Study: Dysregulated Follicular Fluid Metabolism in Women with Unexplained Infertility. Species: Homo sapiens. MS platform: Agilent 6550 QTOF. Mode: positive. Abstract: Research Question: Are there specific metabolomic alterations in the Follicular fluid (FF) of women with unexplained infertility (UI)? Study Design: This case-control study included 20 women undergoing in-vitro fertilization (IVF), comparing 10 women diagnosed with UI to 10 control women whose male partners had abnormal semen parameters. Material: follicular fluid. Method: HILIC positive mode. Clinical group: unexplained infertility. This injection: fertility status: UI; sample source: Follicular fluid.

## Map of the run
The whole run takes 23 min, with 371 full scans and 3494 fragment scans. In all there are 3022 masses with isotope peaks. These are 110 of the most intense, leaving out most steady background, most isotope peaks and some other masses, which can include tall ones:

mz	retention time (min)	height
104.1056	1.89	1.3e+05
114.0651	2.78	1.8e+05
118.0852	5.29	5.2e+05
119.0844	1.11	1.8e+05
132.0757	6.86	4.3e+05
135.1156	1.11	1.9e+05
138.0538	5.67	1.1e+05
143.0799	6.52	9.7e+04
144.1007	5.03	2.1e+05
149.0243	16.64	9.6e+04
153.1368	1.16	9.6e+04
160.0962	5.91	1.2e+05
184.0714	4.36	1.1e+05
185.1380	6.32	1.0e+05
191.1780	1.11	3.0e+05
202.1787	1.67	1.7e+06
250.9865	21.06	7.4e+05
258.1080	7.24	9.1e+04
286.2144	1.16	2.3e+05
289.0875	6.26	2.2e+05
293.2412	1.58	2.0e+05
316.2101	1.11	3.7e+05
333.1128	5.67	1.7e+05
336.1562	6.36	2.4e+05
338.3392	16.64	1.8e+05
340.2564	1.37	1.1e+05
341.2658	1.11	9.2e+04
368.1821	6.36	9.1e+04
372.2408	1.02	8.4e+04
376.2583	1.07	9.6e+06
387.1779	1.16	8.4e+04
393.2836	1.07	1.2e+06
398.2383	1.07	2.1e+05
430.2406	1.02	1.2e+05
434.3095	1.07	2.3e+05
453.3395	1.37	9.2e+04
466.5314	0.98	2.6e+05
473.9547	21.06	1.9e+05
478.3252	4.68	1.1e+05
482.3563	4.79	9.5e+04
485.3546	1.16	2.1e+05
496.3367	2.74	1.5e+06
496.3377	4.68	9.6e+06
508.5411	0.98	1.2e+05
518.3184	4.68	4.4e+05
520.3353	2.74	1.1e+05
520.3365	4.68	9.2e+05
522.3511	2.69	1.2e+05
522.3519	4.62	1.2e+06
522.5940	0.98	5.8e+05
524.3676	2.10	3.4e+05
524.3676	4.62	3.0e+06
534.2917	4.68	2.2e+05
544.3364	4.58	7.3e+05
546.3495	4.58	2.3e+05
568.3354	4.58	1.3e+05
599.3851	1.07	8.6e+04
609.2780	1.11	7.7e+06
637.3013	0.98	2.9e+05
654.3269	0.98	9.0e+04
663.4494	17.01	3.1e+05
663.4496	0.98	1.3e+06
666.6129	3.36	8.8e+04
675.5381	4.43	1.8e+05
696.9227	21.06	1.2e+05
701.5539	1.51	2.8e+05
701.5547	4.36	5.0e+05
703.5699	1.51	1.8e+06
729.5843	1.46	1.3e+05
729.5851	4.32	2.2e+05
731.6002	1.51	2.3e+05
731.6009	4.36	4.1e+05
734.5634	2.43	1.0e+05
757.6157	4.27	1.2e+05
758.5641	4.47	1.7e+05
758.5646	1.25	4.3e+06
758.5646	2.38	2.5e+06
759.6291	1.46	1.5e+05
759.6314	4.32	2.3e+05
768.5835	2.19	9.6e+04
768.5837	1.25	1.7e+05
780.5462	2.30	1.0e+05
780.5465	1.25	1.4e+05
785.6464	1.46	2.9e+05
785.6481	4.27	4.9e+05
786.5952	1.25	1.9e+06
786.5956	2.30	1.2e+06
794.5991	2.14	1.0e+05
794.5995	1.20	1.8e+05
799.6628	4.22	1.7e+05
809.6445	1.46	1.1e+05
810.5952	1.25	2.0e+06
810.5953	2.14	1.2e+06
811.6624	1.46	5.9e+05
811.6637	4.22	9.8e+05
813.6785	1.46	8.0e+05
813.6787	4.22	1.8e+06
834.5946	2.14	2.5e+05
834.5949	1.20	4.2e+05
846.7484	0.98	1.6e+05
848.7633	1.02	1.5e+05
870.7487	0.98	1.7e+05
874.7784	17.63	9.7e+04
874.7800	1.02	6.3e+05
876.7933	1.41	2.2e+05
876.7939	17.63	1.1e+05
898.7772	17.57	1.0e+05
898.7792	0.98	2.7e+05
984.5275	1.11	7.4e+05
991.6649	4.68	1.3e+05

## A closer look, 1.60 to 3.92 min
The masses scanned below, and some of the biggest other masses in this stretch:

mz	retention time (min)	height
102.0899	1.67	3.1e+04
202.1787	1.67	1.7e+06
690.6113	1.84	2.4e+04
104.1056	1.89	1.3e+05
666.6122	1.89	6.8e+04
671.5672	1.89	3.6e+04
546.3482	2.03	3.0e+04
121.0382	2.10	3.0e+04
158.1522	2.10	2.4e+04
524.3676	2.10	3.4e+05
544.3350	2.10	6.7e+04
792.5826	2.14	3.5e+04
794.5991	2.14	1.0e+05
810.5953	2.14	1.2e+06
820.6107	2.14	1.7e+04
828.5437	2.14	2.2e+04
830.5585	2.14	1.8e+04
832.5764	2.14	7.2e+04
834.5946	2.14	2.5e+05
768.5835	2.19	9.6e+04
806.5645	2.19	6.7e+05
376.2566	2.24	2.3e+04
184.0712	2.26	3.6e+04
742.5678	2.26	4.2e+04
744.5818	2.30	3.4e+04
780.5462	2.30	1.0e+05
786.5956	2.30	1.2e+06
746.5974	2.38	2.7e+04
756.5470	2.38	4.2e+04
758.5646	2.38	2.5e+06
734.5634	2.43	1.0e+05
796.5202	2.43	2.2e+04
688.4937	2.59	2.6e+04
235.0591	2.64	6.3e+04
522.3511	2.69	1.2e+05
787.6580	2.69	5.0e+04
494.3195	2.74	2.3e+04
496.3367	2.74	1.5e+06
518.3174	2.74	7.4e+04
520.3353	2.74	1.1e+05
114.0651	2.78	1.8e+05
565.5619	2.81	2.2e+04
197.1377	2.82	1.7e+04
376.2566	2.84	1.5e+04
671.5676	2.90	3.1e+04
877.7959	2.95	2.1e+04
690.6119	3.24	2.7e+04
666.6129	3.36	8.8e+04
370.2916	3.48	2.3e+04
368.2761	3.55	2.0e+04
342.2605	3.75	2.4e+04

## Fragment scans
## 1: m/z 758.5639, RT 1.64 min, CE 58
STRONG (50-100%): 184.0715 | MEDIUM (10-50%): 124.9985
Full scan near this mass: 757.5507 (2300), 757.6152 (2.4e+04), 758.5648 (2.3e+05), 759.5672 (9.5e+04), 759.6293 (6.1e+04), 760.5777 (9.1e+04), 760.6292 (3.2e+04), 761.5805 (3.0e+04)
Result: Likely the lipid PC 34:2 (C42H80NO8P, [M+H]+).

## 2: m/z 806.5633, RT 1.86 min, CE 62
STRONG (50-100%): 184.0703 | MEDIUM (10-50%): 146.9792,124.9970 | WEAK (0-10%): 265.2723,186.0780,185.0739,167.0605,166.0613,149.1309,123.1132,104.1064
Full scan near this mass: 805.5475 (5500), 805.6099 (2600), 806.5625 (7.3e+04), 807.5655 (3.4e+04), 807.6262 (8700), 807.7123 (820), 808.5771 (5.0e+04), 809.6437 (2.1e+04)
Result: C46H81NO8P+; most likely C46H80NO8P as [M+H]+. No structure assigned. Likely class: Glycerophospholipids.

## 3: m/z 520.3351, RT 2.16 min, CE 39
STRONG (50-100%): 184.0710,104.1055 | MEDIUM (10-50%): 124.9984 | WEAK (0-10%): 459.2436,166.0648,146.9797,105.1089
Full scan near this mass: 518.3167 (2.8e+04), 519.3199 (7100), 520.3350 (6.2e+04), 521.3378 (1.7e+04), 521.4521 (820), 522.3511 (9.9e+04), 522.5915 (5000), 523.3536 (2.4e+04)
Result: C26H51NO7P+; most likely C26H50NO7P as [M+H]+. No structure assigned.

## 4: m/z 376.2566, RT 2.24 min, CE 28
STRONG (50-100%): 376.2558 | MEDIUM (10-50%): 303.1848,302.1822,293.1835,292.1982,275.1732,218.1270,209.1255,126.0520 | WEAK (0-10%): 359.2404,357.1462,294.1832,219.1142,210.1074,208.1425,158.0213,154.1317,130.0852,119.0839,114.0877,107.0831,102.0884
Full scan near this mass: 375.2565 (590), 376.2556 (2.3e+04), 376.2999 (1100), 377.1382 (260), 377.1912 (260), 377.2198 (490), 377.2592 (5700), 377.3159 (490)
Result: Tentatively CC(C)(C)C(=O)Nc1cc(NC(=O)C(C)(C)C)cc(NC(=O)C(C)(C)C)c1 or a related isomer (C21H33N3O3, [M+H]+).
Structure candidates for C21H33N3O3 [M+H]+, most likely first:
CC(C)(C)C(=O)Nc1cc(NC(=O)C(C)(C)C)cc(NC(=O)C(C)(C)C)c1: 0.39
something else: 0.61

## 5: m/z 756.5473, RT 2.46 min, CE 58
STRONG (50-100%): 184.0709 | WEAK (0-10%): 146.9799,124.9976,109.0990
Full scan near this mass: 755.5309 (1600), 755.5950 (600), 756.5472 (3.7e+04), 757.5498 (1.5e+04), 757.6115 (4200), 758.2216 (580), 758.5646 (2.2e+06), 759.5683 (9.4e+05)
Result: C42H79NO8P+; most likely C42H78NO8P as [M+H]+. No structure assigned. This scan alone may not settle the call.

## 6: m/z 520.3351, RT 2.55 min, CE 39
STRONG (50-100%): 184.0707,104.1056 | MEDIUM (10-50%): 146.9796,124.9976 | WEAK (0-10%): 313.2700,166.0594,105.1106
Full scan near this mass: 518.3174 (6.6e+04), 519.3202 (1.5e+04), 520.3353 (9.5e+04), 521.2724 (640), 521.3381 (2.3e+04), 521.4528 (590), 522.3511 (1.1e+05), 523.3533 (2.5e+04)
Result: C26H51NO7P+; most likely C26H50NO7P as [M+H]+. No structure assigned. This scan alone may not settle the call.

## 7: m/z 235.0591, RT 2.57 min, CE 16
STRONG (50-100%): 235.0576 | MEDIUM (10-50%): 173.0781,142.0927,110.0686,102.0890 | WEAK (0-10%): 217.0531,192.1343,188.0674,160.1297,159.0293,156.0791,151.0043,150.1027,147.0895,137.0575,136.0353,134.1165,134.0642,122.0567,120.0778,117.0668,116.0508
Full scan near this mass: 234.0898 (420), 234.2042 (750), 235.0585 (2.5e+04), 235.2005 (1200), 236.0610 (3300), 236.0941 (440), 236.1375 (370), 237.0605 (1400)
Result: Low-mass fragments fit 156.0791 C11H10N+.

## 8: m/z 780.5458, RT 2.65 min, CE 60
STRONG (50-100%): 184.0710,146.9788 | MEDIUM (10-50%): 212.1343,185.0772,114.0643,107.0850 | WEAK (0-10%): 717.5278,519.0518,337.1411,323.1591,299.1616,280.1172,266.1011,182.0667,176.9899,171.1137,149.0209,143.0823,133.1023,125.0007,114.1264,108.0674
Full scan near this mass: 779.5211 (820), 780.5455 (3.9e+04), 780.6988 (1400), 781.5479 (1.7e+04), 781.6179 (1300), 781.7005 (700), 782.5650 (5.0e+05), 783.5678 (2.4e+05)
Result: This mass peaks at the same time as that of scan 1, and together they fit one molecule, C42H80NO8P, as [M+H]+ there and [M+Na]+ here. So this ion is probably C42H80NNaO8P+.

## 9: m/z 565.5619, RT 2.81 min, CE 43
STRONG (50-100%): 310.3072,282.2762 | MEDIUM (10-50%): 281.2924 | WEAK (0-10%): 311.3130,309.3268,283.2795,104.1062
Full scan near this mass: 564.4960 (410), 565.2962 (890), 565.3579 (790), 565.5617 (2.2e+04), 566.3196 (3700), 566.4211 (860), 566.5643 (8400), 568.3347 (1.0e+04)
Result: Tentatively N-[2-(hexadecanoylamino)ethyl]octadecanamide, CCCCCCCCCCCCCCCCCC(=O)NCCNC(=O)CCCCCCCCCCCCCCC or a related isomer (C36H72N2O2, [M+H]+).

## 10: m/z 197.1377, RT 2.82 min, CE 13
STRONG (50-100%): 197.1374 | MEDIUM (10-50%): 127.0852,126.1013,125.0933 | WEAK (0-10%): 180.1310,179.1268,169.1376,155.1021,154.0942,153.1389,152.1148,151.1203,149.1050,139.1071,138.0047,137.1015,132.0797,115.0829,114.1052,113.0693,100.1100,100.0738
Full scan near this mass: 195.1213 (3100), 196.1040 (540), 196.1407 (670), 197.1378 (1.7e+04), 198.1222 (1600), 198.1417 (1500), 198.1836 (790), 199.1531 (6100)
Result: Neutral losses: H2O to 179.1268. Low-mass fragments fit 127.0852 C6H11N2O+, 126.1013 C6H12N3+, 113.0693 C5H9N2O+. Tentative formulas, best first: C9H17N4O+, score 0.51. If right, neutral C9H16N4O, [M+H]+.

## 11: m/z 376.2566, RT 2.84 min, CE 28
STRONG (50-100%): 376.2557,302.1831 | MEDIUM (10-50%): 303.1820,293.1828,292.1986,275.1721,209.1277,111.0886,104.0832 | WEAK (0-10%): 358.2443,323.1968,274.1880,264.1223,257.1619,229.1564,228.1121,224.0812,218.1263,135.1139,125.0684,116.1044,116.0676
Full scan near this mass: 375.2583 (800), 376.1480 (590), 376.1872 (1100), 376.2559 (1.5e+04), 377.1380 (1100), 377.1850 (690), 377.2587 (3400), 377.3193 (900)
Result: Neutral losses: H2O to 358.2443. C21H34N3O3+; most likely C21H33N3O3 as [M+H]+. No structure assigned.
Structure candidates for C21H33N3O3 [M+H]+, most likely first:
CC(C)(C)C(=O)Nc1cc(NC(=O)C(C)(C)C)cc(NC(=O)C(C)(C)C)c1: 0.38
something else: 0.62

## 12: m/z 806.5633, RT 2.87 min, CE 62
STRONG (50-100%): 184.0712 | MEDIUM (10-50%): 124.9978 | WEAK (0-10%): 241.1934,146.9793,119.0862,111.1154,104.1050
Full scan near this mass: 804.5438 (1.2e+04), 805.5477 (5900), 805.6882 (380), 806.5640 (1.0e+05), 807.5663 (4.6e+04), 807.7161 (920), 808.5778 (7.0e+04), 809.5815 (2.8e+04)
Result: C46H81NO8P+; most likely C46H80NO8P as [M+H]+. No structure assigned.

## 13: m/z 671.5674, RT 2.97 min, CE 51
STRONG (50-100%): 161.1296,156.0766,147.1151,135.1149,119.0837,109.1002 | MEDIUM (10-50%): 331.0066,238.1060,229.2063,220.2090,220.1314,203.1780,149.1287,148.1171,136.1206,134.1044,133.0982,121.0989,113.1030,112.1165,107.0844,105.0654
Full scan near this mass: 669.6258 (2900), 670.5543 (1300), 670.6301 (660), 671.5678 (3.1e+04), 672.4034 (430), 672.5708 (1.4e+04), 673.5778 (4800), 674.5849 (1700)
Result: Low-mass fragments fit 147.1151 C11H15+, 135.1149 C10H15+, 119.0837 C9H11+, 109.1002 C8H13+, 107.0844 C8H11+.

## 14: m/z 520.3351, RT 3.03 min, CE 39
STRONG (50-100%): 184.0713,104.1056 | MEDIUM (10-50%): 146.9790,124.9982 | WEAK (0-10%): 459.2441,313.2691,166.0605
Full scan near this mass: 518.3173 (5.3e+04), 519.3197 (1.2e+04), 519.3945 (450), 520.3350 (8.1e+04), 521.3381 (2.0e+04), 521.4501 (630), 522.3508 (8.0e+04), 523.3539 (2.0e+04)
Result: C26H51NO7P+; most likely C26H50NO7P as [M+H]+. No structure assigned.

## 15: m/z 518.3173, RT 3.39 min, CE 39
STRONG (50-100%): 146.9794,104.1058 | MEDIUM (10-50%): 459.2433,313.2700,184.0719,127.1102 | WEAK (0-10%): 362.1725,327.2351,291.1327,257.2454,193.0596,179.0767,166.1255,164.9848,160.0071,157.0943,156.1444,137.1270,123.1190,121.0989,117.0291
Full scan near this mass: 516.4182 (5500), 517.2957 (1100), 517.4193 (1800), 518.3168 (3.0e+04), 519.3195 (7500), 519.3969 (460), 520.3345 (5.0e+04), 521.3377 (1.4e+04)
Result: Neutral losses: C3H9N to 459.2433. Likely the lipid LPC 16:0 (C24H50NO7P, [M+Na]+).

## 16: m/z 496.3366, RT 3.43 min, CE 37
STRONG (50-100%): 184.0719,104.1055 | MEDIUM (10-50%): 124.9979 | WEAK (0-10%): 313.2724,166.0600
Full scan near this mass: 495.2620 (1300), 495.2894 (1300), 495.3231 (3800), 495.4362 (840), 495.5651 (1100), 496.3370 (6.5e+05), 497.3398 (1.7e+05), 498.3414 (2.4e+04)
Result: Appears at about the same time as scan 15, and the two masses fit one molecule, C24H50NO7P, as [M+Na]+ there and [M+H]+ here. LPC 16:0, C24H50NO7P, [M+H]+; lysophosphatidylcholine by its class-specific fragments. Branching and the place of the chain on the backbone are not determined.

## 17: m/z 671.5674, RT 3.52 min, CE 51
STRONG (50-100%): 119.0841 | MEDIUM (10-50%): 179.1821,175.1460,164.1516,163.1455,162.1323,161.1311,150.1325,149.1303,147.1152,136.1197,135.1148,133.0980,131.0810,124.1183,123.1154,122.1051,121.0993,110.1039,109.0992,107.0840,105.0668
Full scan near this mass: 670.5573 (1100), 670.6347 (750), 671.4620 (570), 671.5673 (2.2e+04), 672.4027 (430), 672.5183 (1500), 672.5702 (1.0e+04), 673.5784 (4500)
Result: Likely the lipid CE 18:2 (C45H76O2, [M+Na]+). Another ion of the same compound would help confirm this.

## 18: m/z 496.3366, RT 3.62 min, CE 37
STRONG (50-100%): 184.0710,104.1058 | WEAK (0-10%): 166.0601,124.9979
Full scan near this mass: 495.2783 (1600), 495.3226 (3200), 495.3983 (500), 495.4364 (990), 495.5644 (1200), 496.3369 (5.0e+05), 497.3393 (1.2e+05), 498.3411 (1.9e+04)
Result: This mass peaks at the same time as that of scan 15, and together they fit one molecule, C24H50NO7P, as [M+Na]+ there and [M+H]+ here. Fragments are those of a lysophosphatidylcholine. Mass fits LPC 16:0, C24H50NO7P, as [M+H]+. Branching and the place of the chain on the backbone are not determined.

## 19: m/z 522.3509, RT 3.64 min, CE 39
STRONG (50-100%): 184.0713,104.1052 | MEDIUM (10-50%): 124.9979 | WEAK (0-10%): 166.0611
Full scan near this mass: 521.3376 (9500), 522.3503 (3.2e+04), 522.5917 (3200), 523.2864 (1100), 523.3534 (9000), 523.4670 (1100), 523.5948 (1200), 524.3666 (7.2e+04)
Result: Level 3: LPC 18:1 | C26H52NO7P | [M+H]+. Double-bond position and branching are not determined.

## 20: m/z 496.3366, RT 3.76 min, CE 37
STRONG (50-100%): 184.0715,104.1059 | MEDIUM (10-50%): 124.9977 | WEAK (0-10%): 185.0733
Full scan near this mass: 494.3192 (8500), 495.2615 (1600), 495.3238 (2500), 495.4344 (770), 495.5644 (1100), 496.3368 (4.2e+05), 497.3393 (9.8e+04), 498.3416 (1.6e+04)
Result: This mass peaks at the same time as that of scan 15, and the two masses fit one molecule, C24H50NO7P, as [M+Na]+ there and [M+H]+ here. Level 3: LPC 16:0 | C24H50NO7P | [M+H]+.

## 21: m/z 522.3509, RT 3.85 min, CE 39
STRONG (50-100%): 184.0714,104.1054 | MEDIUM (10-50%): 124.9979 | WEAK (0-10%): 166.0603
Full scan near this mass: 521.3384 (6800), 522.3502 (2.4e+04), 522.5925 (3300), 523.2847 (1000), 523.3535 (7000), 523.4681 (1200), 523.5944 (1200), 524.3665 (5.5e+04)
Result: Level 3: LPC 18:1 | C26H52NO7P | [M+H]+. The chain is known only by its carbons and double bonds.

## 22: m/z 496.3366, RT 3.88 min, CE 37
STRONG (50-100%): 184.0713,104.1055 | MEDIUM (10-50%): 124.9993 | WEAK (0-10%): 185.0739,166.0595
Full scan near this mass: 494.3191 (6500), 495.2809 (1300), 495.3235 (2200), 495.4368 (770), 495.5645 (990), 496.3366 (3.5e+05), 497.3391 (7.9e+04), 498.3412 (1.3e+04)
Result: This mass peaks at the same time as that of scan 15, and the two masses fit one molecule, C24H50NO7P, as [M+Na]+ there and [M+H]+ here. Lipid: LPC 16:0 (C24H50NO7P, [M+H]+). Branching and the place of the chain on the backbone are not determined.

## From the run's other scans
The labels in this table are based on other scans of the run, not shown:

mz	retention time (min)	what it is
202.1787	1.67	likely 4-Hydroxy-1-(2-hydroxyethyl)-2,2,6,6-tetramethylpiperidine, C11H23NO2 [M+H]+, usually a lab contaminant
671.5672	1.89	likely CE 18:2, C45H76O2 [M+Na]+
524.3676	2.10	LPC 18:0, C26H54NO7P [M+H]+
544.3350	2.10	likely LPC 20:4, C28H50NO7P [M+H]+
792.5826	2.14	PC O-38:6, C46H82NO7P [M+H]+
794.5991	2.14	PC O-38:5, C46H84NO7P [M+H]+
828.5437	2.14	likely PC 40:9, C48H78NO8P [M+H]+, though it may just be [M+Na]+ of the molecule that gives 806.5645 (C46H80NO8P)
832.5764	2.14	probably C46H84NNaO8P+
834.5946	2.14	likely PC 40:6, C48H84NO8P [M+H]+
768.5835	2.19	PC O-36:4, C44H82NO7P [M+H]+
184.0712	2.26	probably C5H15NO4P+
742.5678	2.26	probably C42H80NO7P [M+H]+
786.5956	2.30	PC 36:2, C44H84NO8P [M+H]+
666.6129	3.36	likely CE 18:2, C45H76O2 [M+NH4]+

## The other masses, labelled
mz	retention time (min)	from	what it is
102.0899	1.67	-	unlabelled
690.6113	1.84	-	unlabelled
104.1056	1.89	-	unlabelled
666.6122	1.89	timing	probably [M+NH4]+ of the molecule that gives 671.5672 (likely CE 18:2)
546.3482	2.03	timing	probably [M+Na]+ of the molecule that gives 524.3676 (LPC 18:0)
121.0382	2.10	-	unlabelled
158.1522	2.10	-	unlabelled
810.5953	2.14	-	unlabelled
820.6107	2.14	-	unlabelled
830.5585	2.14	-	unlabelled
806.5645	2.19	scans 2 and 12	probably C46H80NO8P [M+H]+
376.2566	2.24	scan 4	tentatively CC(C)(C)C(=O)Nc1cc(NC(=O)C(C)(C)C)cc(NC(=O)C(C)(C)C)c1 or an isomer, C21H33N3O3 [M+H]+, usually a lab contaminant
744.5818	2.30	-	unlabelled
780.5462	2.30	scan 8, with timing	probably [M+Na]+ of the molecule that gives 758.5646 (likely PC 34:2)
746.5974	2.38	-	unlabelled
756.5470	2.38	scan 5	probably C42H78NO8P [M+H]+
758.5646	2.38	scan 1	likely PC 34:2, C42H80NO8P [M+H]+
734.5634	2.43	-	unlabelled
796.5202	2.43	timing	probably [M+K]+ of the molecule that gives 758.5646 (likely PC 34:2)
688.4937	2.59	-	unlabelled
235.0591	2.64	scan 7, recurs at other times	unlabelled (perhaps background, or a peak's tail)
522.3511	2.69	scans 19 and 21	LPC 18:1, C26H52NO7P [M+H]+
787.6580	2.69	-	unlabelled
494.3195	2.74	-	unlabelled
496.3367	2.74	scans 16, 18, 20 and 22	LPC 16:0, C24H50NO7P [M+H]+
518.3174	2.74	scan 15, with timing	probably [M+Na]+ of the molecule that gives 496.3367 (LPC 16:0)
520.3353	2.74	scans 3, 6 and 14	probably C26H50NO7P [M+H]+
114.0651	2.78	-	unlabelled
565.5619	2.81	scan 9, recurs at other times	tentatively N-[2-(hexadecanoylamino)ethyl]octadecanamide or an isomer, C36H72N2O2 [M+H]+, usually a lab contaminant (perhaps background, or a peak's tail)
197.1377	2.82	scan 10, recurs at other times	unlabelled (perhaps background, or a peak's tail)
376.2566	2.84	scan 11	probably C21H33N3O3 [M+H]+
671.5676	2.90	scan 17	likely CE 18:2, C45H76O2 [M+Na]+
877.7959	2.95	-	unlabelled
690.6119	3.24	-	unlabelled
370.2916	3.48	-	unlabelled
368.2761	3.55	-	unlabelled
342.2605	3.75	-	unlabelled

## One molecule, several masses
- At 1.89 min, 2 masses probably come from one molecule, likely CE 18:2 (C45H76O2): 671.5672 [M+Na]+ and 666.6122 [M+NH4]+.
- At 2.10 min, 2 masses probably come from one molecule, LPC 18:0 (C26H54NO7P): 524.3676 [M+H]+ and 546.3482 [M+Na]+.
- At 2.38 min, 3 masses probably come from one molecule, likely PC 34:2 (C42H80NO8P): 758.5646 [M+H]+, 780.5462 [M+Na]+ and 796.5202 [M+K]+.
- At 2.74 min, 2 masses probably come from one molecule, LPC 16:0 (C24H50NO7P): 496.3367 [M+H]+ and 518.3174 [M+Na]+.